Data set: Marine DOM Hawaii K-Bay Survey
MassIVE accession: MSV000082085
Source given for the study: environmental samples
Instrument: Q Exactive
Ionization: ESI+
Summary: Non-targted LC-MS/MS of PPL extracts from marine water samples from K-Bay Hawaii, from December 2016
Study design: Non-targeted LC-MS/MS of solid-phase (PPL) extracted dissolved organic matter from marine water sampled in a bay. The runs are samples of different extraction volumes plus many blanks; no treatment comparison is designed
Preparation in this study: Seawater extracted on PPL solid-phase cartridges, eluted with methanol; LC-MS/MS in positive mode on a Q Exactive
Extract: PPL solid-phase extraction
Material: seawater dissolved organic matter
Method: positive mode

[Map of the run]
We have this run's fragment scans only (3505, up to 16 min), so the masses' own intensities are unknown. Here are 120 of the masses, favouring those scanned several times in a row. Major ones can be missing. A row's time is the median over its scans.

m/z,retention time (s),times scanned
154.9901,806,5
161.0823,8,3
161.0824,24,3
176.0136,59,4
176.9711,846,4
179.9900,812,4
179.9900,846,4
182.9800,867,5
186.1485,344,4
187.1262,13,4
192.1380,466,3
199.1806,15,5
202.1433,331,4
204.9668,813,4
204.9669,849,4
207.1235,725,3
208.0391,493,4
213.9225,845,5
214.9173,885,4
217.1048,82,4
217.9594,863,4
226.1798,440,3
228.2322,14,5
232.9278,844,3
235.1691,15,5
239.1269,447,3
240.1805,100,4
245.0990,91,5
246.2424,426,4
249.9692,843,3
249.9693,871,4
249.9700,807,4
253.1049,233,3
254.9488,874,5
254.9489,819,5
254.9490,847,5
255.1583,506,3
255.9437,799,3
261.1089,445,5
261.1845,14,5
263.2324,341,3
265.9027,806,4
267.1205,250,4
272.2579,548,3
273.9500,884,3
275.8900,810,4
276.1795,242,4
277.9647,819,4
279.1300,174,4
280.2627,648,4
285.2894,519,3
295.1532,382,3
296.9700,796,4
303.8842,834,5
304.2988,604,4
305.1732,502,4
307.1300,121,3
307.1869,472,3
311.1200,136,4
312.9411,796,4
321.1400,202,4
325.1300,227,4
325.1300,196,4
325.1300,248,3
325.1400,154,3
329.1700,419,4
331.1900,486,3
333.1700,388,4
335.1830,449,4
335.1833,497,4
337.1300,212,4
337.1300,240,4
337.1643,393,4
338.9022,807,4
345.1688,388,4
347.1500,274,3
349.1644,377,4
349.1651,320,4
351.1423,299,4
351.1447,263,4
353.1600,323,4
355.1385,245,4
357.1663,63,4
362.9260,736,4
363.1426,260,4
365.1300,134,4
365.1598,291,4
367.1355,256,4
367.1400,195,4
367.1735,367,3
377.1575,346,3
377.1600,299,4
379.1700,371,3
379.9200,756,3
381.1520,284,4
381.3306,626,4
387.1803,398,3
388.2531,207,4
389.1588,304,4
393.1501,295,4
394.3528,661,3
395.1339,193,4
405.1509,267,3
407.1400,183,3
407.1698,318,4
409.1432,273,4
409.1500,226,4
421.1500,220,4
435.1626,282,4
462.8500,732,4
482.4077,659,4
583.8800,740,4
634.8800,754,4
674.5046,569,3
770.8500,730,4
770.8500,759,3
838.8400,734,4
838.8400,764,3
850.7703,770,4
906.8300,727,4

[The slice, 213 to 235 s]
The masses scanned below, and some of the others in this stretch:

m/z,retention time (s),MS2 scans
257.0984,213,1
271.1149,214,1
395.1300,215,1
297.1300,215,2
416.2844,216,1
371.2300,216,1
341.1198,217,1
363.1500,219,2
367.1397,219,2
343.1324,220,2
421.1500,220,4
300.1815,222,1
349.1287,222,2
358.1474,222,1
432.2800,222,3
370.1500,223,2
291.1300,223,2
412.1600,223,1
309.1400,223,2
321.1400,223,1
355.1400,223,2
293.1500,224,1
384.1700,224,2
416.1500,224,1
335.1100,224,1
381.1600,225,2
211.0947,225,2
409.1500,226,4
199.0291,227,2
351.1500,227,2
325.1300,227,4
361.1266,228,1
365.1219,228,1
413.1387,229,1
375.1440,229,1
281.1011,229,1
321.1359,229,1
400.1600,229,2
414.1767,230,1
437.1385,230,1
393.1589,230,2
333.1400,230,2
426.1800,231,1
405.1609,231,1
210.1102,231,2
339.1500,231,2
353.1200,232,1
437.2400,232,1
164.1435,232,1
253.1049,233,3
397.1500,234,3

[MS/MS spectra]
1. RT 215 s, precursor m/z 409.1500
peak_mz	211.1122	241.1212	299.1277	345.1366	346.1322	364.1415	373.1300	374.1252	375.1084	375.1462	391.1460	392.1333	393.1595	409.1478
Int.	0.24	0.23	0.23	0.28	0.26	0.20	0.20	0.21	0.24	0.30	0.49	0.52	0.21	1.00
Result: Ion C20H25O9+, likely [M+H]+ of C20H24O9; structure open. This scan alone may not settle the call.
Assigned peaks: 409.1478 C20H25O9+ precursor; 375.1084 C19H19O8+; 373.1300 C20H21O7+ loss of 2 H2O; 299.1277 C18H19O4+; 241.1212 C16H17O2+; 211.1122 C15H15O+

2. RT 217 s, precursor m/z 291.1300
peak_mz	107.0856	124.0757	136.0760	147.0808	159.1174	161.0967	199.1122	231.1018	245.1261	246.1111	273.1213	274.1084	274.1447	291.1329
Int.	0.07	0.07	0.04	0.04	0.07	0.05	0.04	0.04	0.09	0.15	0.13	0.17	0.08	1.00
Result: Likely calcium adduct ion: CaC12H27O3S+.

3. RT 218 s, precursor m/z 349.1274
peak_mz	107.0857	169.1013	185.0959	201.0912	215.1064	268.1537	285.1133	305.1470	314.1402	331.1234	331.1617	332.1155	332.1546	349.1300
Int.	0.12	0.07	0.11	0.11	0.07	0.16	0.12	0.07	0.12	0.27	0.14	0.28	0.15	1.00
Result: Tentative composition C18H21O7+. This scan alone may not settle the call.
Assigned peaks: 349.1300 C18H21O7+ precursor; 285.1133 C17H17O4+ loss of CH2O2 + H2O; 215.1064 C14H15O2+; 201.0912 C13H13O2+; 185.0959 C13H13O+; 169.1013 C13H13+; 107.0857 C8H11+

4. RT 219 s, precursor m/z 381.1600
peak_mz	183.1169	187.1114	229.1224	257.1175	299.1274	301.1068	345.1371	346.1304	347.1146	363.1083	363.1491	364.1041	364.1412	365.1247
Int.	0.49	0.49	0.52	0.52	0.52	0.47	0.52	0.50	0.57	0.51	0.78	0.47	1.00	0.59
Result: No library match. No confident formula. Precursor loses H2O to 363.1491.

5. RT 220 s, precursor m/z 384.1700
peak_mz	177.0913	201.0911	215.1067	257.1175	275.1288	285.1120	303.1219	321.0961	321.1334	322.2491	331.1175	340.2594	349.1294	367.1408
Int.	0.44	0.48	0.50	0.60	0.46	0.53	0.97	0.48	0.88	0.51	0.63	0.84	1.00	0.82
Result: Likely metal adduct ion.

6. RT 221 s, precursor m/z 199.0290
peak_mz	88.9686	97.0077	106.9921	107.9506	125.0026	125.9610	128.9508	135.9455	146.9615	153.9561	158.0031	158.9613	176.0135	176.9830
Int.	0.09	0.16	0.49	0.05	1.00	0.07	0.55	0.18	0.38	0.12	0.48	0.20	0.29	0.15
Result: Likely inorganic or metal-containing ion. This scan alone may not settle the call.

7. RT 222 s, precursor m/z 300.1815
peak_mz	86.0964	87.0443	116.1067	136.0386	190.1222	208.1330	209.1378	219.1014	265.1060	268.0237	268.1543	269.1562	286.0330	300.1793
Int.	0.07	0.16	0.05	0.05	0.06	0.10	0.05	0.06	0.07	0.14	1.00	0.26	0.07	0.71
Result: Tentative composition C15H26NO5+. This scan alone may not settle the call.
Assigned peaks: 300.1793 C15H26NO5+ precursor; 268.1543 C14H22NO4+ loss of CH4O; 219.1014 C13H15O3+; 208.1330 C12H18NO2+ loss of C3H8O3; 190.1222 C12H16NO+; 136.0386 C7H6NO2+; 116.1067 C6H14NO+; 87.0443 C4H7O2+; 86.0964 C5H12N+

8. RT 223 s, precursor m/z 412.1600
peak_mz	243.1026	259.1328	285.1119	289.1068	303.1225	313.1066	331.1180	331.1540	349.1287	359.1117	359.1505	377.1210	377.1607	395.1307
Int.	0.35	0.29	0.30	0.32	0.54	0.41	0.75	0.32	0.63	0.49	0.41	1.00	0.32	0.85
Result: Tentative composition C19H26NO9+. This scan alone may not settle the call.
Assigned peaks: 377.1210 C19H21O8+ loss of H2O + NH3; 359.1117 C19H19O7+ loss of 2 H2O + NH3; 349.1287 C18H21O7+ loss of CH5NO2; 331.1180 C18H19O6+; 313.1066 C18H17O5+; 303.1225 C17H19O5+; 289.1068 C16H17O5+; 285.1119 C17H17O4+; 259.1328 C16H19O3+; 243.1026 C15H15O3+

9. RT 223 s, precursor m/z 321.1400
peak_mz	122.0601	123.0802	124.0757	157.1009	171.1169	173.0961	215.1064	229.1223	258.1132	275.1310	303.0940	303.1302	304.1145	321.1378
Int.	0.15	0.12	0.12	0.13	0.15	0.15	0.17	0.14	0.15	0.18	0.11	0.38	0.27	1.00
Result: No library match. No confident formula. Precursor loses NH3 to 304.1145, H2O to 303.1302. By mass alone: 157.1009 C12H13+.

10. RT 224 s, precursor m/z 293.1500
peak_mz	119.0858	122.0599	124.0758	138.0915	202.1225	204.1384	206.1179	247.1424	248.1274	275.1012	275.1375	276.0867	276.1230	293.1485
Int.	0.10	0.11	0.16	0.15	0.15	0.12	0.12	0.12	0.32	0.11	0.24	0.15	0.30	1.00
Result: Ion C15H21N2O4+, likely [M+H]+ of C15H20N2O4; structure open.
Assigned peaks: 293.1485 C15H21N2O4+ precursor; 276.1230 C15H18NO4+ loss of NH3; 275.1375 C15H19N2O3+ loss of H2O; 248.1274 C14H18NO3+ loss of CH3NO; 247.1424 C14H19N2O2+ loss of CH2O2; 206.1179 C12H16NO2+ loss of C3H5NO2; 204.1384 C13H18NO+ loss of C2H3NO3; 202.1225 C13H16NO+ loss of C2H5NO3; 138.0915 C8H12NO+; 124.0758 C7H10NO+; 122.0599 C7H8NO+; 119.0858 C9H11+

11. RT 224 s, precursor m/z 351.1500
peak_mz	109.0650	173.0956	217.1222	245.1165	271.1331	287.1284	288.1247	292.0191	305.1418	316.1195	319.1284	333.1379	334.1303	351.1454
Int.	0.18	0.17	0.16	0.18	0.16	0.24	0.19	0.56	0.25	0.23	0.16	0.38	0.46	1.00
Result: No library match. No confident formula.

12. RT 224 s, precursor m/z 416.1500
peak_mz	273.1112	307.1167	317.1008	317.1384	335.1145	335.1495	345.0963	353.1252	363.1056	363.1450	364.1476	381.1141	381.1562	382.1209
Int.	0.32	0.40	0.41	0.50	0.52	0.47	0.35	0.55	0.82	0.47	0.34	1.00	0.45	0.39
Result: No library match. Tentative formulas, best first: C22H26NO5S+, score 0.09. Precursor loses H2O + NH3 to 381.1141.

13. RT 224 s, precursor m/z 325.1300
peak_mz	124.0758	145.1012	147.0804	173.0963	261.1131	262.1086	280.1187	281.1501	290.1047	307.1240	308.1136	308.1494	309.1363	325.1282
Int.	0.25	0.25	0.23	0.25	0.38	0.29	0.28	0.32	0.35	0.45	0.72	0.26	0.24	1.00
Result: Likely calcium adduct ion: CaC13H23N3O4+.

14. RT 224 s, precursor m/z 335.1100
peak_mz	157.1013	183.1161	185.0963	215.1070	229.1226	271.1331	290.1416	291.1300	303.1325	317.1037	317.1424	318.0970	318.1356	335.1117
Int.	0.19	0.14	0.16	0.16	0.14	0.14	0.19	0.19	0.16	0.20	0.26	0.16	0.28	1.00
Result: Tentative composition C15H20NaO7+.

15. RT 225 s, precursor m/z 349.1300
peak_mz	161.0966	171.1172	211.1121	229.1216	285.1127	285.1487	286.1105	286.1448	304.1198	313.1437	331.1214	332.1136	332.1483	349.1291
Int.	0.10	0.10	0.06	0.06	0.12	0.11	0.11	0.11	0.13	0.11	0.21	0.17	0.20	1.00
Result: Tentative composition C18H21O7+. This scan alone may not settle the call.

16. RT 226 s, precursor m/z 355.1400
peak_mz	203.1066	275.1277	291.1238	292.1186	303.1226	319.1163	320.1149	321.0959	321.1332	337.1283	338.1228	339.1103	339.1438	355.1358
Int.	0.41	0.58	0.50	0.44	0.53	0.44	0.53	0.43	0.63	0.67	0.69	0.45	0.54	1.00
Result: Likely metal adduct ion.

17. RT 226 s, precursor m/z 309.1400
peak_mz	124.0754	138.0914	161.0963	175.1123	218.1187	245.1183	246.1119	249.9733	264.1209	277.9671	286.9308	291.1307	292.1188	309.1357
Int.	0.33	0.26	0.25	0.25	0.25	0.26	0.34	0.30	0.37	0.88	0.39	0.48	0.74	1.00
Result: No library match. No confident formula. Precursor loses H2O to 291.1307.

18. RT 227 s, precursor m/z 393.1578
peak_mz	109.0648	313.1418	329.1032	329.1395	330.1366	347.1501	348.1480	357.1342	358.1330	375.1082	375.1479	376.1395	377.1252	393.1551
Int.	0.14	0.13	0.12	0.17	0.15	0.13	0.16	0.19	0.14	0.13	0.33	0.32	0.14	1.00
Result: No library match. No confident formula. Precursor loses H2O to 375.1479.

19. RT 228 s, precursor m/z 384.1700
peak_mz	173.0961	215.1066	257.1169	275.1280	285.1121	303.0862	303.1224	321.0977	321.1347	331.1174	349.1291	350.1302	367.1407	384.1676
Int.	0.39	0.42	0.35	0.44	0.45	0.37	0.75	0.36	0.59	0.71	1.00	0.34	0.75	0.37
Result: Likely calcium adduct ion: CaC18H29N2O3Na+.

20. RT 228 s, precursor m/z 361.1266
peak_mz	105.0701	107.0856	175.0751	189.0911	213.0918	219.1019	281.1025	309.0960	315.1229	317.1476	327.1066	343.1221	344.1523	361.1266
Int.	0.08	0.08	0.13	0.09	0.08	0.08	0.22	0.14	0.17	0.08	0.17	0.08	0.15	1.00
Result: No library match. No confident formula. Precursor loses CH2O2 to 315.1229. By mass alone: 107.0856 C8H11+, 105.0701 C8H9+.

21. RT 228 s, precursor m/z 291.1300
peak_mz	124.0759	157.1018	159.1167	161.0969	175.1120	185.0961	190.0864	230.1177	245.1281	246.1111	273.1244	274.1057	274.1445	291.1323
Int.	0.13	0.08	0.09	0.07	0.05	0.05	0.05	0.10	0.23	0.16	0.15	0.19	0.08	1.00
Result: Likely calcium adduct ion: CaC12H27O3S+.

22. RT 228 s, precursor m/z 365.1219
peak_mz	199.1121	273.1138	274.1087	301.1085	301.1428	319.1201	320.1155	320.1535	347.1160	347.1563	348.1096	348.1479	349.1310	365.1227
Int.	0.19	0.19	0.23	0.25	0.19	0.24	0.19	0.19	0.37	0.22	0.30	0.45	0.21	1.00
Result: Tentative composition C18H21O8+.

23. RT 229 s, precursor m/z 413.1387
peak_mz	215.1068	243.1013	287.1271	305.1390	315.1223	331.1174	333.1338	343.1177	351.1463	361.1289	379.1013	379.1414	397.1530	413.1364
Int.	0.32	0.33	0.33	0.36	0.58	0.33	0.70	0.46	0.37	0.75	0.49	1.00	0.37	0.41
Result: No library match. No confident formula.

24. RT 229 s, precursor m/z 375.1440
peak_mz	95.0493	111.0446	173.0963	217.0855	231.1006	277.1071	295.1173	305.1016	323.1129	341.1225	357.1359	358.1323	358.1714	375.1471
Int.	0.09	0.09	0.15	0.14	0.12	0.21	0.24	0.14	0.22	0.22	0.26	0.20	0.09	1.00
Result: Tentative composition C20H23O7+. May be an in-source fragment.
Assigned peaks: 375.1471 C20H23O7+ precursor; 357.1359 C20H21O6+ loss of H2O; 323.1129 C16H19O7+ loss of C4H4; 305.1016 C16H17O6+ loss of C4H6O; 295.1173 C15H19O6+ loss of C5H4O; 277.1071 C15H17O5+ loss of C5H6O2; 231.1006 C14H15O3+; 217.0855 C13H13O3+; 173.0963 C12H13O+; 111.0446 C6H7O2+; 95.0493 C6H7O+

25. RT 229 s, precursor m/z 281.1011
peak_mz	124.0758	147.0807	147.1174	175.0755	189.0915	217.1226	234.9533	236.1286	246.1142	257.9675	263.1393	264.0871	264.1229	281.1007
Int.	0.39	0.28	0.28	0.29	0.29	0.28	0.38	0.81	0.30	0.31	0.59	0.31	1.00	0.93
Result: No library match. No confident formula. By mass alone: 147.1174 C11H15+.

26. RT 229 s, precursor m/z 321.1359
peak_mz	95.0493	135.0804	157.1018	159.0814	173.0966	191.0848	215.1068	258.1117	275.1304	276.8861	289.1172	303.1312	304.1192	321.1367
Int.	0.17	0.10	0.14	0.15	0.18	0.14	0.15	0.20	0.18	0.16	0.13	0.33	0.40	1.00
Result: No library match. No confident formula. Precursor loses CH2O2 to 275.1304. By mass alone: 157.1018 C12H13+.

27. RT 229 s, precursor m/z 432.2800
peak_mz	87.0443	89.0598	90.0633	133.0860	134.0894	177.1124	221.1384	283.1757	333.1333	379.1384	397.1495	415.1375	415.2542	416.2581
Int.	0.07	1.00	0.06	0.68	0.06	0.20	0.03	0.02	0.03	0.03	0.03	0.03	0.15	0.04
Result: [M+NH4]+ of C18H38O10, probably Nonaethylene glycol, OCCOCCOCCOCCOCCOCCOCCOCCOCCO. Likely class: Organooxygen compounds.
Assigned peaks: 415.2542 C18H39O10+ loss of NH3; 177.1124 C8H17O4+ from *CCOCCOCCOCCO; 133.0860 C6H13O3+ from *CCOCCOCCO; 89.0598 C4H9O2+ from *CCOCCO; 87.0443 C4H7O2+
Possible structures for C18H38O10 [M+NH4]+ (probability): Nonaethylene glycol, OCCOCCOCCOCCOCCOCCOCCOCCOCCO, p=87%; something else, p=13%

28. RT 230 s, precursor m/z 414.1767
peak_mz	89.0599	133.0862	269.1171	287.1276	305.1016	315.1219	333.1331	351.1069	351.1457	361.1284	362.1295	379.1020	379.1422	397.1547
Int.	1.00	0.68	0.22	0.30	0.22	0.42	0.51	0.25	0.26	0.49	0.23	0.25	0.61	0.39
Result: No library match. No confident formula. Precursor loses H2O + NH3 to 379.1422. By mass alone: 89.0599 C4H9O2+.

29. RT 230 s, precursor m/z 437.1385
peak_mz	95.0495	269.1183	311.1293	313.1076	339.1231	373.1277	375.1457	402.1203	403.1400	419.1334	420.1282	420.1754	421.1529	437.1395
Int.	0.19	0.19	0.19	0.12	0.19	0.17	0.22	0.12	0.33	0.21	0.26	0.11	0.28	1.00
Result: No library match. No confident formula.

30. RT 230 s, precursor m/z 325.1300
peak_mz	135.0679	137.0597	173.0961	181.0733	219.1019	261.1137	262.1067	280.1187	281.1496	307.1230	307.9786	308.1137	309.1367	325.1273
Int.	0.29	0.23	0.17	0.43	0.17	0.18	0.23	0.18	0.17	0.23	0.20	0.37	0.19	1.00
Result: Likely calcium adduct ion: CaC13H23N3O4+.

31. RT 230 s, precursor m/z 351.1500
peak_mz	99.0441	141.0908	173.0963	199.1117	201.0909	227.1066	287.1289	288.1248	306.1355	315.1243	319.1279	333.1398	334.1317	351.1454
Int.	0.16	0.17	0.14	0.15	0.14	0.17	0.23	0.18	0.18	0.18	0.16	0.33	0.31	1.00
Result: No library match. No confident formula. Precursor loses H2O to 333.1398.

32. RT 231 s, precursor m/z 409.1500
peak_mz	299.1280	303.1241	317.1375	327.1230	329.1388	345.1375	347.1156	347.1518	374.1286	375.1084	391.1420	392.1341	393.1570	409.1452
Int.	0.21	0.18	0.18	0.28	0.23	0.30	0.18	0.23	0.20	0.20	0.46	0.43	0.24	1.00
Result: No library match. No confident formula. Precursor loses H2O to 391.1420.

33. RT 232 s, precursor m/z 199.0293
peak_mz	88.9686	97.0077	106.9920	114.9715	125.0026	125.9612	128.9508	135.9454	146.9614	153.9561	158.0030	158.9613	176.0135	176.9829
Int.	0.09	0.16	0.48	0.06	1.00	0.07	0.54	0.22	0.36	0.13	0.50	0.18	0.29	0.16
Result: Likely inorganic or metal-containing ion. This scan alone may not settle the call.

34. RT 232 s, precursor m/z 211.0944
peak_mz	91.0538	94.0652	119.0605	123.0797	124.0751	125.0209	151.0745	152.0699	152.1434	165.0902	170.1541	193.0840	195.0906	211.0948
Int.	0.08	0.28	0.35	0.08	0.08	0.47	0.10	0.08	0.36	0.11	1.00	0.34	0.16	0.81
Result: Tentative composition C9H16NaO4+. This spectrum alone may not be enough to confirm it. Some main peaks are unassigned, so the spectrum may be mixed.

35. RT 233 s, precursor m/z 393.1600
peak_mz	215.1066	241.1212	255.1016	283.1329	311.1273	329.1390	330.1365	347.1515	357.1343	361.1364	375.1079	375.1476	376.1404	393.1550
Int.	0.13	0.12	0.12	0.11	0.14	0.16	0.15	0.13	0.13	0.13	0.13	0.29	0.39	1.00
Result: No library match. No confident formula.

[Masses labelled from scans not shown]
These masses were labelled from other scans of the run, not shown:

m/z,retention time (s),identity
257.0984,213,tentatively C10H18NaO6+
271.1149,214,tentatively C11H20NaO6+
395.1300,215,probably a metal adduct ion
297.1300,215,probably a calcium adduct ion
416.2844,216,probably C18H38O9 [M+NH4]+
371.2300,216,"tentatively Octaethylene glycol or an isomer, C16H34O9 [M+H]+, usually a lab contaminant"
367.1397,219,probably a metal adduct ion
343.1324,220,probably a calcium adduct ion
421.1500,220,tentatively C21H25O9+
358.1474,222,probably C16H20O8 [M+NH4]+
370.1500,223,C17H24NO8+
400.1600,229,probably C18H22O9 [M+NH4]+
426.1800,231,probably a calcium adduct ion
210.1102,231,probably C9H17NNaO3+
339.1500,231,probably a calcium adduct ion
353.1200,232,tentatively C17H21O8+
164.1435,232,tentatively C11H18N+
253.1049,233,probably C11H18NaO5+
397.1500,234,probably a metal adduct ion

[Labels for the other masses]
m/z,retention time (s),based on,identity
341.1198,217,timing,probably [M+H]+ of the molecule that gives 358.1474 (C16H20O8)
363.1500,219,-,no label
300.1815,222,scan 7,tentatively C15H26NO5+
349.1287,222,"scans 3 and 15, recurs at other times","tentatively C18H21O7+ (perhaps background, or a peak's tail)"
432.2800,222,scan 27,"likely Nonaethylene glycol, C18H38O10 [M+NH4]+, usually a lab contaminant"
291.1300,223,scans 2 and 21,probably a calcium adduct ion
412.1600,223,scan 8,tentatively C19H26NO9+
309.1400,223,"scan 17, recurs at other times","no label (perhaps background, or a peak's tail)"
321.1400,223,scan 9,no label
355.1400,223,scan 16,probably a metal adduct ion
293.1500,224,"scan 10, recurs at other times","probably C15H20N2O4 [M+H]+ (perhaps background, or a peak's tail)"
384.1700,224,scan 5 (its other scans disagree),probably a metal adduct ion
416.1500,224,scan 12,no label
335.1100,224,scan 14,tentatively C15H20NaO7+
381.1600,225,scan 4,no label
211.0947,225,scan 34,tentatively C9H16NaO4+ (the spectrum may be mixed)
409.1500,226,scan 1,probably C20H24O9 [M+H]+
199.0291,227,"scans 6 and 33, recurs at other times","probably an inorganic or metal-containing ion (perhaps background, or a peak's tail)"
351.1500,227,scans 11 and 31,no label
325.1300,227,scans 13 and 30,probably a calcium adduct ion
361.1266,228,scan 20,no label
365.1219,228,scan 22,tentatively C18H21O8+
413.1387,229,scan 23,no label
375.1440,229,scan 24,tentatively C20H23O7+
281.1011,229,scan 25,no label
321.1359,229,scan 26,no label
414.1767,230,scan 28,no label
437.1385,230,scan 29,no label
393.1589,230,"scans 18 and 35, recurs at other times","no label (perhaps background, or a peak's tail)"
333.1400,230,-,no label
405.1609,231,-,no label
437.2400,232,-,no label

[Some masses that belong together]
- At 222 s, 2 masses probably come from one molecule, C16H20O8: 358.1474 [M+NH4]+ and 341.1198 [M+H]+.